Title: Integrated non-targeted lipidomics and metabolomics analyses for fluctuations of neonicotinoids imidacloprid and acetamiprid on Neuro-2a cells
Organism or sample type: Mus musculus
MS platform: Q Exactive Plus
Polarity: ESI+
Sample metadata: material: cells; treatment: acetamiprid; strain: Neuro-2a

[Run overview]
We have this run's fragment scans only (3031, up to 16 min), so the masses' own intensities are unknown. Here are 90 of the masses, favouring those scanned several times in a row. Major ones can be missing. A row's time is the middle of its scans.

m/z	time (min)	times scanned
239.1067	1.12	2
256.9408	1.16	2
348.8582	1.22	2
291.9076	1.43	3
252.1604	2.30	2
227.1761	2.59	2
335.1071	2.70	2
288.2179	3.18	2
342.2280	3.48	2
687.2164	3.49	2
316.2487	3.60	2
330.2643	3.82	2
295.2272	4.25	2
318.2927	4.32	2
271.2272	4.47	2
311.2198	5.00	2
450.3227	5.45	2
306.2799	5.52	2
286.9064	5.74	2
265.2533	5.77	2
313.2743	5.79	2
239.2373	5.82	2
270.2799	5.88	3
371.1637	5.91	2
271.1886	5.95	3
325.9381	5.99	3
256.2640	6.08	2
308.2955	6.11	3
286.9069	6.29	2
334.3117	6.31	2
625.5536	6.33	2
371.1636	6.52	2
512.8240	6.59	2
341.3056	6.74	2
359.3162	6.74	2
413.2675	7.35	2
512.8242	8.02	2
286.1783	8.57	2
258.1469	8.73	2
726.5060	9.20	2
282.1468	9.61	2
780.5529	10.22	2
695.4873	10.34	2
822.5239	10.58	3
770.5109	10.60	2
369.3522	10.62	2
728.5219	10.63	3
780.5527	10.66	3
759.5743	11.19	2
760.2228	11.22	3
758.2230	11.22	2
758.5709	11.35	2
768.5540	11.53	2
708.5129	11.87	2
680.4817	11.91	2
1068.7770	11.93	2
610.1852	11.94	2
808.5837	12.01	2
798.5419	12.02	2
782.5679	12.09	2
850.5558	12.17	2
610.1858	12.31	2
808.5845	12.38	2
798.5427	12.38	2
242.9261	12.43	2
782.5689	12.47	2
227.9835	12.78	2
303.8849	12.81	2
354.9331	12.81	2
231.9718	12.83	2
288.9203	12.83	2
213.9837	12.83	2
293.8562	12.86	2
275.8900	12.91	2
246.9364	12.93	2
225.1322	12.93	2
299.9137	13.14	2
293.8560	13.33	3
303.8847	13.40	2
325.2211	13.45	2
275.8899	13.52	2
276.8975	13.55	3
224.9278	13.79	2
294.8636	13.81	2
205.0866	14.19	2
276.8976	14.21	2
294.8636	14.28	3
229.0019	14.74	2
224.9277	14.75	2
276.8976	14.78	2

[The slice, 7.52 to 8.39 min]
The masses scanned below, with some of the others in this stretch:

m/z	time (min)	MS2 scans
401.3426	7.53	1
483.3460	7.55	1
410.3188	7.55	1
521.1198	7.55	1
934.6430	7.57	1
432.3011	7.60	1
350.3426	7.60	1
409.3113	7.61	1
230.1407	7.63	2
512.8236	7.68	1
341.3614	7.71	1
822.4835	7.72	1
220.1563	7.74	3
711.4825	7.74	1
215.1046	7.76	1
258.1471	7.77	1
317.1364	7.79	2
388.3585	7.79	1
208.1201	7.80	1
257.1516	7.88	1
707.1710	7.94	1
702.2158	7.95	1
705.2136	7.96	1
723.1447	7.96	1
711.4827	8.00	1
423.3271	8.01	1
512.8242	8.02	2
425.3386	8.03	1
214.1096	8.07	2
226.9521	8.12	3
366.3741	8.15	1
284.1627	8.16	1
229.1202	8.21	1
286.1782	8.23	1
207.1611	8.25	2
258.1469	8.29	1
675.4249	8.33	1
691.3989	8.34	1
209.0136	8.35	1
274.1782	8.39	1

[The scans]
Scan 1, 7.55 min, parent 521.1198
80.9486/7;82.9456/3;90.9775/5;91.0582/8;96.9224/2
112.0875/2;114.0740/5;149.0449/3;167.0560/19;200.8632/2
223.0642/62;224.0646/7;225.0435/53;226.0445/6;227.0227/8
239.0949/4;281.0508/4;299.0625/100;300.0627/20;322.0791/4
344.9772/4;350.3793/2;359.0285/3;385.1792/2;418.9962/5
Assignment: Likely siloxane background ion.

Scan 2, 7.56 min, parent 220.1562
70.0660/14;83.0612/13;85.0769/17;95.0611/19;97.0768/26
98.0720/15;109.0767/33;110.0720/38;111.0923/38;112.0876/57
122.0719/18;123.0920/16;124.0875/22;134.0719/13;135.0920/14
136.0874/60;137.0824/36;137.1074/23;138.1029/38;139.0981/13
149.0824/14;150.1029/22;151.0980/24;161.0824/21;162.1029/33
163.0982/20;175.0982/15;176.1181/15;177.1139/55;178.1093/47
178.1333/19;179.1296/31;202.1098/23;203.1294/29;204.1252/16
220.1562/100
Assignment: Ion formula probably C11H18N5+.
Fragment ions: m/z 220.1562 C11H18N5+ (precursor); m/z 204.1252 C10H14N5+; m/z 203.1294 C11H15N4+; m/z 179.1296 C9H15N4+; m/z 178.1093 C8H12N5+; m/z 176.1181 C10H14N3+; m/z 175.0982 C9H11N4+; m/z 163.0982 C8H11N4+; m/z 162.1029 C9H12N3+; m/z 161.0824 C8H9N4+; m/z 151.0980 C7H11N4+; m/z 150.1029 C8H12N3+; m/z 149.0824 C7H9N4+; m/z 139.0981 C6H11N4+; m/z 138.1029 C7H12N3+; m/z 137.1074 C8H13N2+; m/z 137.0824 C6H9N4+; m/z 136.0874 C7H10N3+; m/z 135.0920 C8H11N2+; m/z 134.0719 C7H8N3+; m/z 124.0875 C6H10N3+; m/z 123.0920 C7H11N2+; m/z 122.0719 C6H8N3+; m/z 112.0876 C5H10N3+; m/z 111.0923 C6H11N2+; m/z 110.0720 C5H8N3+; m/z 109.0767 C6H9N2+; m/z 98.0720 C4H8N3+; m/z 97.0768 C5H9N2+; m/z 95.0611 C5H7N2+; m/z 85.0769 C4H9N2+; m/z 83.0612 C4H7N2+; m/z 70.0660 C4H8N+

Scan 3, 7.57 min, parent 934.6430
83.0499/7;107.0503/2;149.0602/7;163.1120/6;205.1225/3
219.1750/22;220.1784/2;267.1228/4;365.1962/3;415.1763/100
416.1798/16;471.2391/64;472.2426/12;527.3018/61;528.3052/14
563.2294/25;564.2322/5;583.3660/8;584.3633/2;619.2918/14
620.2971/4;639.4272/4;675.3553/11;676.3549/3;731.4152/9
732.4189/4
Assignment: Likely CC(C)(C)c1cc(CCC(=O)OCC(CO)(COC(=O)CCc2cc(C(C)(C)C)c(O)c(C(C)(C)C)c2)COC(=O)CCc2cc(C(C)(C)C)c(O)c(C(C)(C)C)c2)cc(C(C)(C)C)c1O (C56H84O10, [M+NH4]+).
Possible structures for C56H84O10 [M+NH4]+ (probability): CC(C)(C)c1cc(CCC(=O)OCC(CO)(COC(=O)CCc2cc(C(C)(C)C)c(O)c(C(C)(C)C)c2)COC(=O)CCc2cc(C(C)(C)C)c(O)c(C(C)(C)C)c2)cc(C(C)(C)C)c1O (0.74); not listed (0.26)
Fragment ions: m/z 583.3660 C35H51O7+; m/z 527.3018 C31H43O7+; m/z 471.2391 C27H35O7+; m/z 415.1763 C23H27O7+; m/z 219.1750 C15H23O+ (piece *Cc1cc(C(C)(C)C)c(O)c(C(C)(C)C)c1); m/z 163.1120 C11H15O+; m/z 149.0602 C9H9O2+; m/z 83.0499 C5H7O+

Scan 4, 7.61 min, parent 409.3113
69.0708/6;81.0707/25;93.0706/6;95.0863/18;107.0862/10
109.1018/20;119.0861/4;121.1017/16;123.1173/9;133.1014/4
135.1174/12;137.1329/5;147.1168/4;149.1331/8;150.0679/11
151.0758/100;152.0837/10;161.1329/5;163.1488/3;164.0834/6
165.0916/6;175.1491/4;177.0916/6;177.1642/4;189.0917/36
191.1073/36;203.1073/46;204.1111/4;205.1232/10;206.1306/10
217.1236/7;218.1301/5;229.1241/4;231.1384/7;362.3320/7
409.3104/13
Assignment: Ion formula C28H41O2+; adduct and structure open. Likely class: Prenol lipids.
Possible structures for C28H42O3 [M+H-H2O]+ (probability): 13'-Hydroxy-gamma-tocotrienol, CC(=CCCC(C)=CCCC(C)=CCCC1(C)CCc2cc(O)c(C)c(C)c2O1)CO (0.12); not listed (0.88)
Fragment ions: m/z 409.3104 C28H41O2+ (precursor); m/z 231.1384 C15H19O2+; m/z 229.1241 C15H17O2+; m/z 217.1236 C14H17O2+; m/z 205.1232 C13H17O2+; m/z 203.1073 C13H15O2+; m/z 191.1073 C12H15O2+; m/z 189.0917 C12H13O2+; m/z 177.0916 C11H13O2+; m/z 165.0916 C10H13O2+; m/z 161.1329 C12H17+; m/z 151.0758 C9H11O2+; m/z 150.0679 C9H10O2+•; m/z 149.1331 C11H17+; m/z 147.1168 C11H15+; m/z 137.1329 C10H17+; m/z 135.1174 C10H15+; m/z 133.1014 C10H13+; m/z 123.1173 C9H15+; m/z 121.1017 C9H13+; m/z 119.0861 C9H11+; m/z 109.1018 C8H13+; m/z 107.0862 C8H11+; m/z 95.0863 C7H11+; m/z 93.0706 C7H9+; m/z 81.0707 C6H9+; m/z 69.0708 C5H9+

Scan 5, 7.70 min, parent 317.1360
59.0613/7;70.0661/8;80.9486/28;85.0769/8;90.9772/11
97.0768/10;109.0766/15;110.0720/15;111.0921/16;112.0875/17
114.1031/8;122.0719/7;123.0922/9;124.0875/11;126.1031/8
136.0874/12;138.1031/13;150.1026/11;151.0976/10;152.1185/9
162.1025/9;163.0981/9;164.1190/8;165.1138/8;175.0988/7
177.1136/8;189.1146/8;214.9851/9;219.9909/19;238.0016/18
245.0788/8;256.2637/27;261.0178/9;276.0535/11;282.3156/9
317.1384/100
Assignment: By mass alone: 164.1190 C9H14N3+, 152.1185 C8H14N3+, 138.1031 C7H12N3+, 136.0874 C7H10N3+, 126.1031 C6H12N3+, 124.0875 C6H10N3+, 123.0922 C7H11N2+, 122.0719 C6H8N3+, 114.1031 C5H12N3+, 112.0875 C5H10N3+, 111.0921 C6H11N2+, 110.0720 C5H8N3+, 109.0766 C6H9N2+, 97.0768 C5H9N2+, 85.0769 C4H9N2+, 70.0661 C4H8N+, 59.0613 C2H7N2+. Commonly read as 110.0720 (histidine immonium), 70.0661 (proline immonium), though other structures fit.

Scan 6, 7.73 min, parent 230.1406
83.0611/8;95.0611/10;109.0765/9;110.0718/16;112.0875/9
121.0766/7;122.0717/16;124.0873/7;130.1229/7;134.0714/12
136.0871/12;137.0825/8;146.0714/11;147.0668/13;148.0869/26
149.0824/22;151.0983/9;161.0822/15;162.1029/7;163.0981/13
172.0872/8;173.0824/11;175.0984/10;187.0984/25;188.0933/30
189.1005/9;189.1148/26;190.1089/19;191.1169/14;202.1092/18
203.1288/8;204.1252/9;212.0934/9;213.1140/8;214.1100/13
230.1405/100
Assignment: Ion formula probably C12H16N5+.
Fragment ions: m/z 230.1405 C12H16N5+ (precursor); m/z 214.1100 C11H12N5+; m/z 213.1140 C12H13N4+; m/z 204.1252 C10H14N5+; m/z 202.1092 C10H12N5+; m/z 191.1169 C9H13N5+•; m/z 190.1089 C9H12N5+; m/z 189.1148 C10H13N4+; m/z 188.0933 C9H10N5+; m/z 187.0984 C10H11N4+; m/z 175.0984 C9H11N4+; m/z 173.0824 C9H9N4+; m/z 172.0872 C10H10N3+; m/z 163.0981 C8H11N4+; m/z 162.1029 C9H12N3+; m/z 161.0822 C8H9N4+; m/z 151.0983 C7H11N4+; m/z 149.0824 C7H9N4+; m/z 148.0869 C8H10N3+; m/z 147.0668 C7H7N4+; m/z 146.0714 C8H8N3+; m/z 137.0825 C6H9N4+; m/z 136.0871 C7H10N3+; m/z 134.0714 C7H8N3+; m/z 124.0873 C6H10N3+; m/z 122.0717 C6H8N3+; m/z 121.0766 C7H9N2+; m/z 112.0875 C5H10N3+; m/z 110.0718 C5H8N3+; m/z 109.0765 C6H9N2+; m/z 95.0611 C5H7N2+; m/z 83.0611 C4H7N2+

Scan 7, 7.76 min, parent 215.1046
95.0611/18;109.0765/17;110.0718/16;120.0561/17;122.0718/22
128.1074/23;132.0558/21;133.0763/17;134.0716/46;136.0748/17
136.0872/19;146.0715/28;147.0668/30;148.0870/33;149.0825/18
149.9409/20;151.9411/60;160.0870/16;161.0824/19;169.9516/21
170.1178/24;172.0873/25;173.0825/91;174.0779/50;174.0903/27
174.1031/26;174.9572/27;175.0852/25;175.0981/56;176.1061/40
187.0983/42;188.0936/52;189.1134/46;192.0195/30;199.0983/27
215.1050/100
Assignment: Ion formula probably C10H11N6+. This spectrum alone may not be enough to confirm it.
Fragment ions: m/z 215.1050 C10H11N6+ (precursor); m/z 188.0936 C9H10N5+; m/z 175.0981 C9H11N4+; m/z 175.0852 C8H9N5+•; m/z 174.0903 C9H10N4+•; m/z 174.0779 C8H8N5+; m/z 173.0825 C9H9N4+; m/z 161.0824 C8H9N4+; m/z 160.0870 C9H10N3+; m/z 149.0825 C7H9N4+; m/z 148.0870 C8H10N3+; m/z 147.0668 C7H7N4+; m/z 146.0715 C8H8N3+; m/z 136.0748 C6H8N4+•; m/z 134.0716 C7H8N3+; m/z 133.0763 C8H9N2+; m/z 132.0558 C7H6N3+; m/z 122.0718 C6H8N3+; m/z 120.0561 C6H6N3+; m/z 110.0718 C5H8N3+; m/z 109.0765 C6H9N2+; m/z 95.0611 C5H7N2+

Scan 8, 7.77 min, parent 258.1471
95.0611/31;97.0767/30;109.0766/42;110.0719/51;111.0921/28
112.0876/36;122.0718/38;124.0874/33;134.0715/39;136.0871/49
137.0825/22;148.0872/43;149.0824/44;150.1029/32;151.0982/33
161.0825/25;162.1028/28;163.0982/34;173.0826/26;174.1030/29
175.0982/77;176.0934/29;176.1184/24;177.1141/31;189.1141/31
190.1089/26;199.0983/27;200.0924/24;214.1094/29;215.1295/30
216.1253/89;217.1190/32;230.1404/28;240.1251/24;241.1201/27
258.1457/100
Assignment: Ranked ion formulas (unconfirmed): C12H16N7+, score 0.23. Neutral losses: NH3 to 241.1201. By mass alone: 150.1029 C8H12N3+, 136.0871 C7H10N3+, 124.0874 C6H10N3+, 122.0718 C6H8N3+, 112.0876 C5H10N3+, 111.0921 C6H11N2+, 110.0719 C5H8N3+, 109.0766 C6H9N2+, 97.0767 C5H9N2+, 95.0611 C5H7N2+. Commonly read as 110.0719 (histidine immonium), though other structures fit.

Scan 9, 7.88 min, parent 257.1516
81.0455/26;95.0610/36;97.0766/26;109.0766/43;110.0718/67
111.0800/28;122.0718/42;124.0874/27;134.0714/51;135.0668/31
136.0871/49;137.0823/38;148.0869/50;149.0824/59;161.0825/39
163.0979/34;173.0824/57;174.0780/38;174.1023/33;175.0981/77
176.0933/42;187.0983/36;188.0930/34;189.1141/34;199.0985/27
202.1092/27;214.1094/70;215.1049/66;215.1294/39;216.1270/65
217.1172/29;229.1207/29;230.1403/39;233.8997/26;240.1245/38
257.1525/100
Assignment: Ion formula probably C13H17N6+. Another ion of the same compound would help confirm this.
Fragment ions: m/z 257.1525 C13H17N6+ (precursor); m/z 230.1403 C12H16N5+; m/z 229.1207 C11H13N6+; m/z 215.1294 C12H15N4+; m/z 215.1049 C10H11N6+; m/z 214.1094 C11H12N5+; m/z 202.1092 C10H12N5+; m/z 199.0985 C11H11N4+; m/z 189.1141 C10H13N4+; m/z 187.0983 C10H11N4+; m/z 176.0933 C8H10N5+; m/z 175.0981 C9H11N4+; m/z 174.0780 C8H8N5+; m/z 173.0824 C9H9N4+; m/z 163.0979 C8H11N4+; m/z 161.0825 C8H9N4+; m/z 149.0824 C7H9N4+; m/z 148.0869 C8H10N3+; m/z 137.0823 C6H9N4+; m/z 136.0871 C7H10N3+; m/z 135.0668 C6H7N4+; m/z 134.0714 C7H8N3+; m/z 124.0874 C6H10N3+; m/z 122.0718 C6H8N3+; m/z 110.0718 C5H8N3+; m/z 109.0766 C6H9N2+; m/z 97.0766 C5H9N2+; m/z 95.0610 C5H7N2+; m/z 81.0455 C4H5N2+

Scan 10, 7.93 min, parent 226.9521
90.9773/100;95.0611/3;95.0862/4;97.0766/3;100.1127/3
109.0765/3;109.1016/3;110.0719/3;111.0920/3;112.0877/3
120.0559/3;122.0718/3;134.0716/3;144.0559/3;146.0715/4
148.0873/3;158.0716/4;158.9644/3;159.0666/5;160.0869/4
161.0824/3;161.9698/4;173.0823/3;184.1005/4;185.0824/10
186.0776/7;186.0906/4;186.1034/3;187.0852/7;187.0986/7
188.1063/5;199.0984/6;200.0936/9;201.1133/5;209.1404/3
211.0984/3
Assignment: Likely salt cluster ion.

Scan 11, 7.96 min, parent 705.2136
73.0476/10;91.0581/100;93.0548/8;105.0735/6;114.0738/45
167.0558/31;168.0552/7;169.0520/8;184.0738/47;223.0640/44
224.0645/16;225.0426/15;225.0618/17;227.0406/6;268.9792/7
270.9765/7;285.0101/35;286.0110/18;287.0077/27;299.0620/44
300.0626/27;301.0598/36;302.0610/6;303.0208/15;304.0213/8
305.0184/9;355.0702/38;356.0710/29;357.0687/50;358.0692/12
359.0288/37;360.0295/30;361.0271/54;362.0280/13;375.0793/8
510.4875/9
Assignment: By mass alone: 169.0520 C9H5N4+, 93.0548 C3H9O3+.

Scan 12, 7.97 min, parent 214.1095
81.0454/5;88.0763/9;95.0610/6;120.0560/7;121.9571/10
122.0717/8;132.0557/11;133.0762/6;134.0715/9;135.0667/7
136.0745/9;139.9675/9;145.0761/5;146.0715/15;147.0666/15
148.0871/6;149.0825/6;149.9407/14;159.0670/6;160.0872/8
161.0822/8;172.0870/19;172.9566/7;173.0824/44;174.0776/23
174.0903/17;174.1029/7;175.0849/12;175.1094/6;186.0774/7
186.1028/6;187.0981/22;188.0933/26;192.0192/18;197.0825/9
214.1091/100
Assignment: Ion formula probably C11H12N5+. This spectrum alone may not be enough to confirm it.
Fragment ions: m/z 214.1091 C11H12N5+ (precursor); m/z 197.0825 C11H9N4+; m/z 188.0933 C9H10N5+; m/z 187.0981 C10H11N4+; m/z 186.0774 C9H8N5+; m/z 174.1029 C10H12N3+; m/z 174.0903 C9H10N4+•; m/z 174.0776 C8H8N5+; m/z 173.0824 C9H9N4+; m/z 172.0870 C10H10N3+; m/z 161.0822 C8H9N4+; m/z 160.0872 C9H10N3+; m/z 159.0670 C8H7N4+; m/z 149.0825 C7H9N4+; m/z 148.0871 C8H10N3+; m/z 147.0666 C7H7N4+; m/z 146.0715 C8H8N3+; m/z 145.0761 C9H9N2+; m/z 136.0745 C6H8N4+•; m/z 135.0667 C6H7N4+; m/z 134.0715 C7H8N3+; m/z 133.0762 C8H9N2+; m/z 132.0557 C7H6N3+; m/z 122.0717 C6H8N3+; m/z 120.0560 C6H6N3+; m/z 95.0610 C5H7N2+; m/z 81.0454 C4H5N2+

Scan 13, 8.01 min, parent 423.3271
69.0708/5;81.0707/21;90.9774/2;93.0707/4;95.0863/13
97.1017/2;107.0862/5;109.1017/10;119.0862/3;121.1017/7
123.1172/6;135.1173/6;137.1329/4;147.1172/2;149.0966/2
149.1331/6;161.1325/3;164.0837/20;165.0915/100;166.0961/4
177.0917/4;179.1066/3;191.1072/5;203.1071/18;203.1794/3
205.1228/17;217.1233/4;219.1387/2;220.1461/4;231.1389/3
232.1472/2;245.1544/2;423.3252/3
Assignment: Ion formula probably C29H43O2+. Likely class: Prenol lipids.
Possible structures (probability): Vatiquinone, CC(C)=CCCC(C)=CCCC(C)=CCCC(C)(O)CCC1=C(C)C(=O)C(C)=C(C)C1=O as [M+H-H2O]+ (0.07); CC(C=CC1C(C)CCCC1(C)C)=CC=CC1(C)CCc2c(C)c(O)c(C)c(C)c2O1 as [M+H]+ (0.06); CC(C)=CCCC(C)=CCCC(C)=CC=CC1(C)CCc2c(C)c(O)c(C)c(C)c2O1 as [M+H]+ (in silico) (0.04); not listed (0.83)
Fragment ions: m/z 423.3252 C29H43O2+ (precursor); m/z 217.1233 C14H17O2+; m/z 205.1228 C13H17O2+; m/z 203.1071 C13H15O2+; m/z 191.1072 C12H15O2+; m/z 165.0915 C10H13O2+; m/z 164.0837 C10H12O2+•; m/z 149.1331 C11H17+; m/z 137.1329 C10H17+; m/z 135.1173 C10H15+; m/z 123.1172 C9H15+; m/z 121.1017 C9H13+; m/z 109.1017 C8H13+; m/z 107.0862 C8H11+; m/z 95.0863 C7H11+; m/z 81.0707 C6H9+; m/z 69.0708 C5H9+

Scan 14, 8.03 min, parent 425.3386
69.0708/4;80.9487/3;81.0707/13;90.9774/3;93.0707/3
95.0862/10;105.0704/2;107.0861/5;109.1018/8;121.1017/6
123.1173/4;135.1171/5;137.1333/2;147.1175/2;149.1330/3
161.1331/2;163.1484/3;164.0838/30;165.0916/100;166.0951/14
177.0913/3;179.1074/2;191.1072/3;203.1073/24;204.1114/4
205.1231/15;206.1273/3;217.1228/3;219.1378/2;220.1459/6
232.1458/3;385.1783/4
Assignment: Ranked ion formulas (unconfirmed): C24H45N2O4+, score 0.69. If right, neutral C24H44N2O4, [M+H]+. Assuming C24H45N2O4+: assigned product ions: 205.1231 C13H17O2+, 203.1073 C13H15O2+, 165.0916 C10H13O2+, 135.1171 C10H15+, 121.1017 C9H13+, 109.1018 C8H13+, 107.0861 C8H11+, 95.0862 C7H11+, 81.0707 C6H9+, 69.0708 C5H9+.

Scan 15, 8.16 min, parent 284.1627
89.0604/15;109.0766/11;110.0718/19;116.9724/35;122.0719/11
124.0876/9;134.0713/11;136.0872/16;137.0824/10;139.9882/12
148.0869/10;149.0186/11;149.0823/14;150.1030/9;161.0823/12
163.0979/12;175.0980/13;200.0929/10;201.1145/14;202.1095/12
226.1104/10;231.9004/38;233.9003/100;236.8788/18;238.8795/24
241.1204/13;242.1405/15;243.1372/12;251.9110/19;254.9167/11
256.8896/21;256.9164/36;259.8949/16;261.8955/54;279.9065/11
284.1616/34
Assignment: By mass alone: 150.1030 C8H12N3+, 136.0872 C7H10N3+, 134.0713 C7H8N3+, 124.0876 C6H10N3+, 122.0719 C6H8N3+, 110.0718 C5H8N3+, 109.0766 C6H9N2+, 89.0604 C4H9O2+. Commonly read as 110.0718 (histidine immonium), 89.0604 (polyethylene glycol unit), though other structures fit.

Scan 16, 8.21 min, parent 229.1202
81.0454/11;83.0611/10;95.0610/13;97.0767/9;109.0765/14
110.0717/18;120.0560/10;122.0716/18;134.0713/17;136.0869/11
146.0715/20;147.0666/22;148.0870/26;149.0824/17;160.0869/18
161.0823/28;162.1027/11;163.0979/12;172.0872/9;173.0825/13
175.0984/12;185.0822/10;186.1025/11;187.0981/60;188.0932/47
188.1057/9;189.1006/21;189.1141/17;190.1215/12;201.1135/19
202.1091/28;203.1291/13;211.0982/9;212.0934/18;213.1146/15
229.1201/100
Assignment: Ion formula probably C11H13N6+. This spectrum alone may not be enough to confirm it.
Fragment ions: m/z 229.1201 C11H13N6+ (precursor); m/z 212.0934 C11H10N5+; m/z 202.1091 C10H12N5+; m/z 189.1141 C10H13N4+; m/z 188.1057 C10H12N4+•; m/z 188.0932 C9H10N5+; m/z 187.0981 C10H11N4+; m/z 185.0822 C10H9N4+; m/z 175.0984 C9H11N4+; m/z 173.0825 C9H9N4+; m/z 172.0872 C10H10N3+; m/z 163.0979 C8H11N4+; m/z 162.1027 C9H12N3+; m/z 161.0823 C8H9N4+; m/z 160.0869 C9H10N3+; m/z 149.0824 C7H9N4+; m/z 148.0870 C8H10N3+; m/z 147.0666 C7H7N4+; m/z 146.0715 C8H8N3+; m/z 136.0869 C7H10N3+; m/z 134.0713 C7H8N3+; m/z 122.0716 C6H8N3+; m/z 120.0560 C6H6N3+; m/z 110.0717 C5H8N3+; m/z 109.0765 C6H9N2+; m/z 97.0767 C5H9N2+; m/z 95.0610 C5H7N2+; m/z 83.0611 C4H7N2+; m/z 81.0454 C4H5N2+

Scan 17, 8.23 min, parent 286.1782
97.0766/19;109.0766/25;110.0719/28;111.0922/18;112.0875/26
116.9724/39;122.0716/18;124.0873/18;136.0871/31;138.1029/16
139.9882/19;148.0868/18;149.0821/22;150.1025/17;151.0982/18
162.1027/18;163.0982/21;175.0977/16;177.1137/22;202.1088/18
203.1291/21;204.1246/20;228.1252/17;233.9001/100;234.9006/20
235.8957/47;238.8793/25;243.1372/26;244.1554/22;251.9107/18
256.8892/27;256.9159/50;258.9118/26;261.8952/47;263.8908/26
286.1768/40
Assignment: By mass alone: 138.1029 C7H12N3+, 136.0871 C7H10N3+, 124.0873 C6H10N3+, 122.0716 C6H8N3+, 112.0875 C5H10N3+, 111.0922 C6H11N2+, 110.0719 C5H8N3+, 109.0766 C6H9N2+, 97.0766 C5H9N2+. Commonly read as 110.0719 (histidine immonium), though other structures fit.

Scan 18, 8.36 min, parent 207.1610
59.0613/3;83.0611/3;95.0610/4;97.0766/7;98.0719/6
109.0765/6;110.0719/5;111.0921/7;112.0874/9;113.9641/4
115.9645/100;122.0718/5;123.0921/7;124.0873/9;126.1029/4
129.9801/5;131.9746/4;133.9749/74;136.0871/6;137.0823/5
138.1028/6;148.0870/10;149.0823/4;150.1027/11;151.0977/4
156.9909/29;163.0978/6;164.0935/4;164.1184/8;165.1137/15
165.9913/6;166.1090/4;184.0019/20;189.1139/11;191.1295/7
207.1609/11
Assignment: Neutral losses: C3H6 to 165.1137, C3H9N to 148.0870. By mass alone: 164.1184 C9H14N3+, 150.1027 C8H12N3+, 148.0870 C8H10N3+, 138.1028 C7H12N3+, 136.0871 C7H10N3+, 124.0873 C6H10N3+, 123.0921 C7H11N2+, 122.0718 C6H8N3+, 112.0874 C5H10N3+, 111.0921 C6H11N2+, 110.0719 C5H8N3+, 109.0765 C6H9N2+, 98.0719 C4H8N3+, 97.0766 C5H9N2+.

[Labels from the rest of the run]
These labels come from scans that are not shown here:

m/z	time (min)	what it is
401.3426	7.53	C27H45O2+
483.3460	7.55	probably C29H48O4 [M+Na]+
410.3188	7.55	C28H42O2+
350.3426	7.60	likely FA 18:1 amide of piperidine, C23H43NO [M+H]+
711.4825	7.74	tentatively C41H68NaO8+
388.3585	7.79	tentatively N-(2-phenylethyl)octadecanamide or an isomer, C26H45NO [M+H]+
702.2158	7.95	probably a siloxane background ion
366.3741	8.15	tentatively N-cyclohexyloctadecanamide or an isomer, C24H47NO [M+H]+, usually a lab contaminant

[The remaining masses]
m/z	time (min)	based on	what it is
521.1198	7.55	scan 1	probably a siloxane background ion
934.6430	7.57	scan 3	likely CC(C)(C)c1cc(CCC(=O)OCC(CO)(COC(=O)CCc2cc(C(C)(C)C)c(O)c(C(C)(C)C)c2)COC(=O)CCc2cc(C(C)(C)C)c(O)c(C(C)(C)C)c2)cc(C(C)(C)C)c1O, C56H84O10 [M+NH4]+, usually a lab contaminant
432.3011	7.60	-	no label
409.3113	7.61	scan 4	C28H41O2+
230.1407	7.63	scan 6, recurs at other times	tentatively C12H16N5+ (perhaps background, or a peak's tail)
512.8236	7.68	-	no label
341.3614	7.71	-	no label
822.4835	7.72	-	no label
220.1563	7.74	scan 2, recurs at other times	tentatively C11H18N5+ (perhaps background, or a peak's tail)
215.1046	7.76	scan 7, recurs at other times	tentatively C10H11N6+ (perhaps background, or a peak's tail)
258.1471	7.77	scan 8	no label
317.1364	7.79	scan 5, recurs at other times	no label (perhaps background, or a peak's tail)
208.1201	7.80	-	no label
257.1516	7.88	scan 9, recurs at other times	tentatively C13H17N6+ (perhaps background, or a peak's tail)
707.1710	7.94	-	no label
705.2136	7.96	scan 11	no label
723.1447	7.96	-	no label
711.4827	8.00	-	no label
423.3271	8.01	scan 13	tentatively C29H43O2+
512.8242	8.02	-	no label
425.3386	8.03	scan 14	no label
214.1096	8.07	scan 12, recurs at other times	tentatively C11H12N5+ (perhaps background, or a peak's tail)
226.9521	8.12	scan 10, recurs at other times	probably a salt cluster ion (perhaps background, or a peak's tail)
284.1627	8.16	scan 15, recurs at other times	no label (perhaps background, or a peak's tail)
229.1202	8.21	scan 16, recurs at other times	tentatively C11H13N6+ (perhaps background, or a peak's tail)
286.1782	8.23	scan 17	no label
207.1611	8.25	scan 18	no label
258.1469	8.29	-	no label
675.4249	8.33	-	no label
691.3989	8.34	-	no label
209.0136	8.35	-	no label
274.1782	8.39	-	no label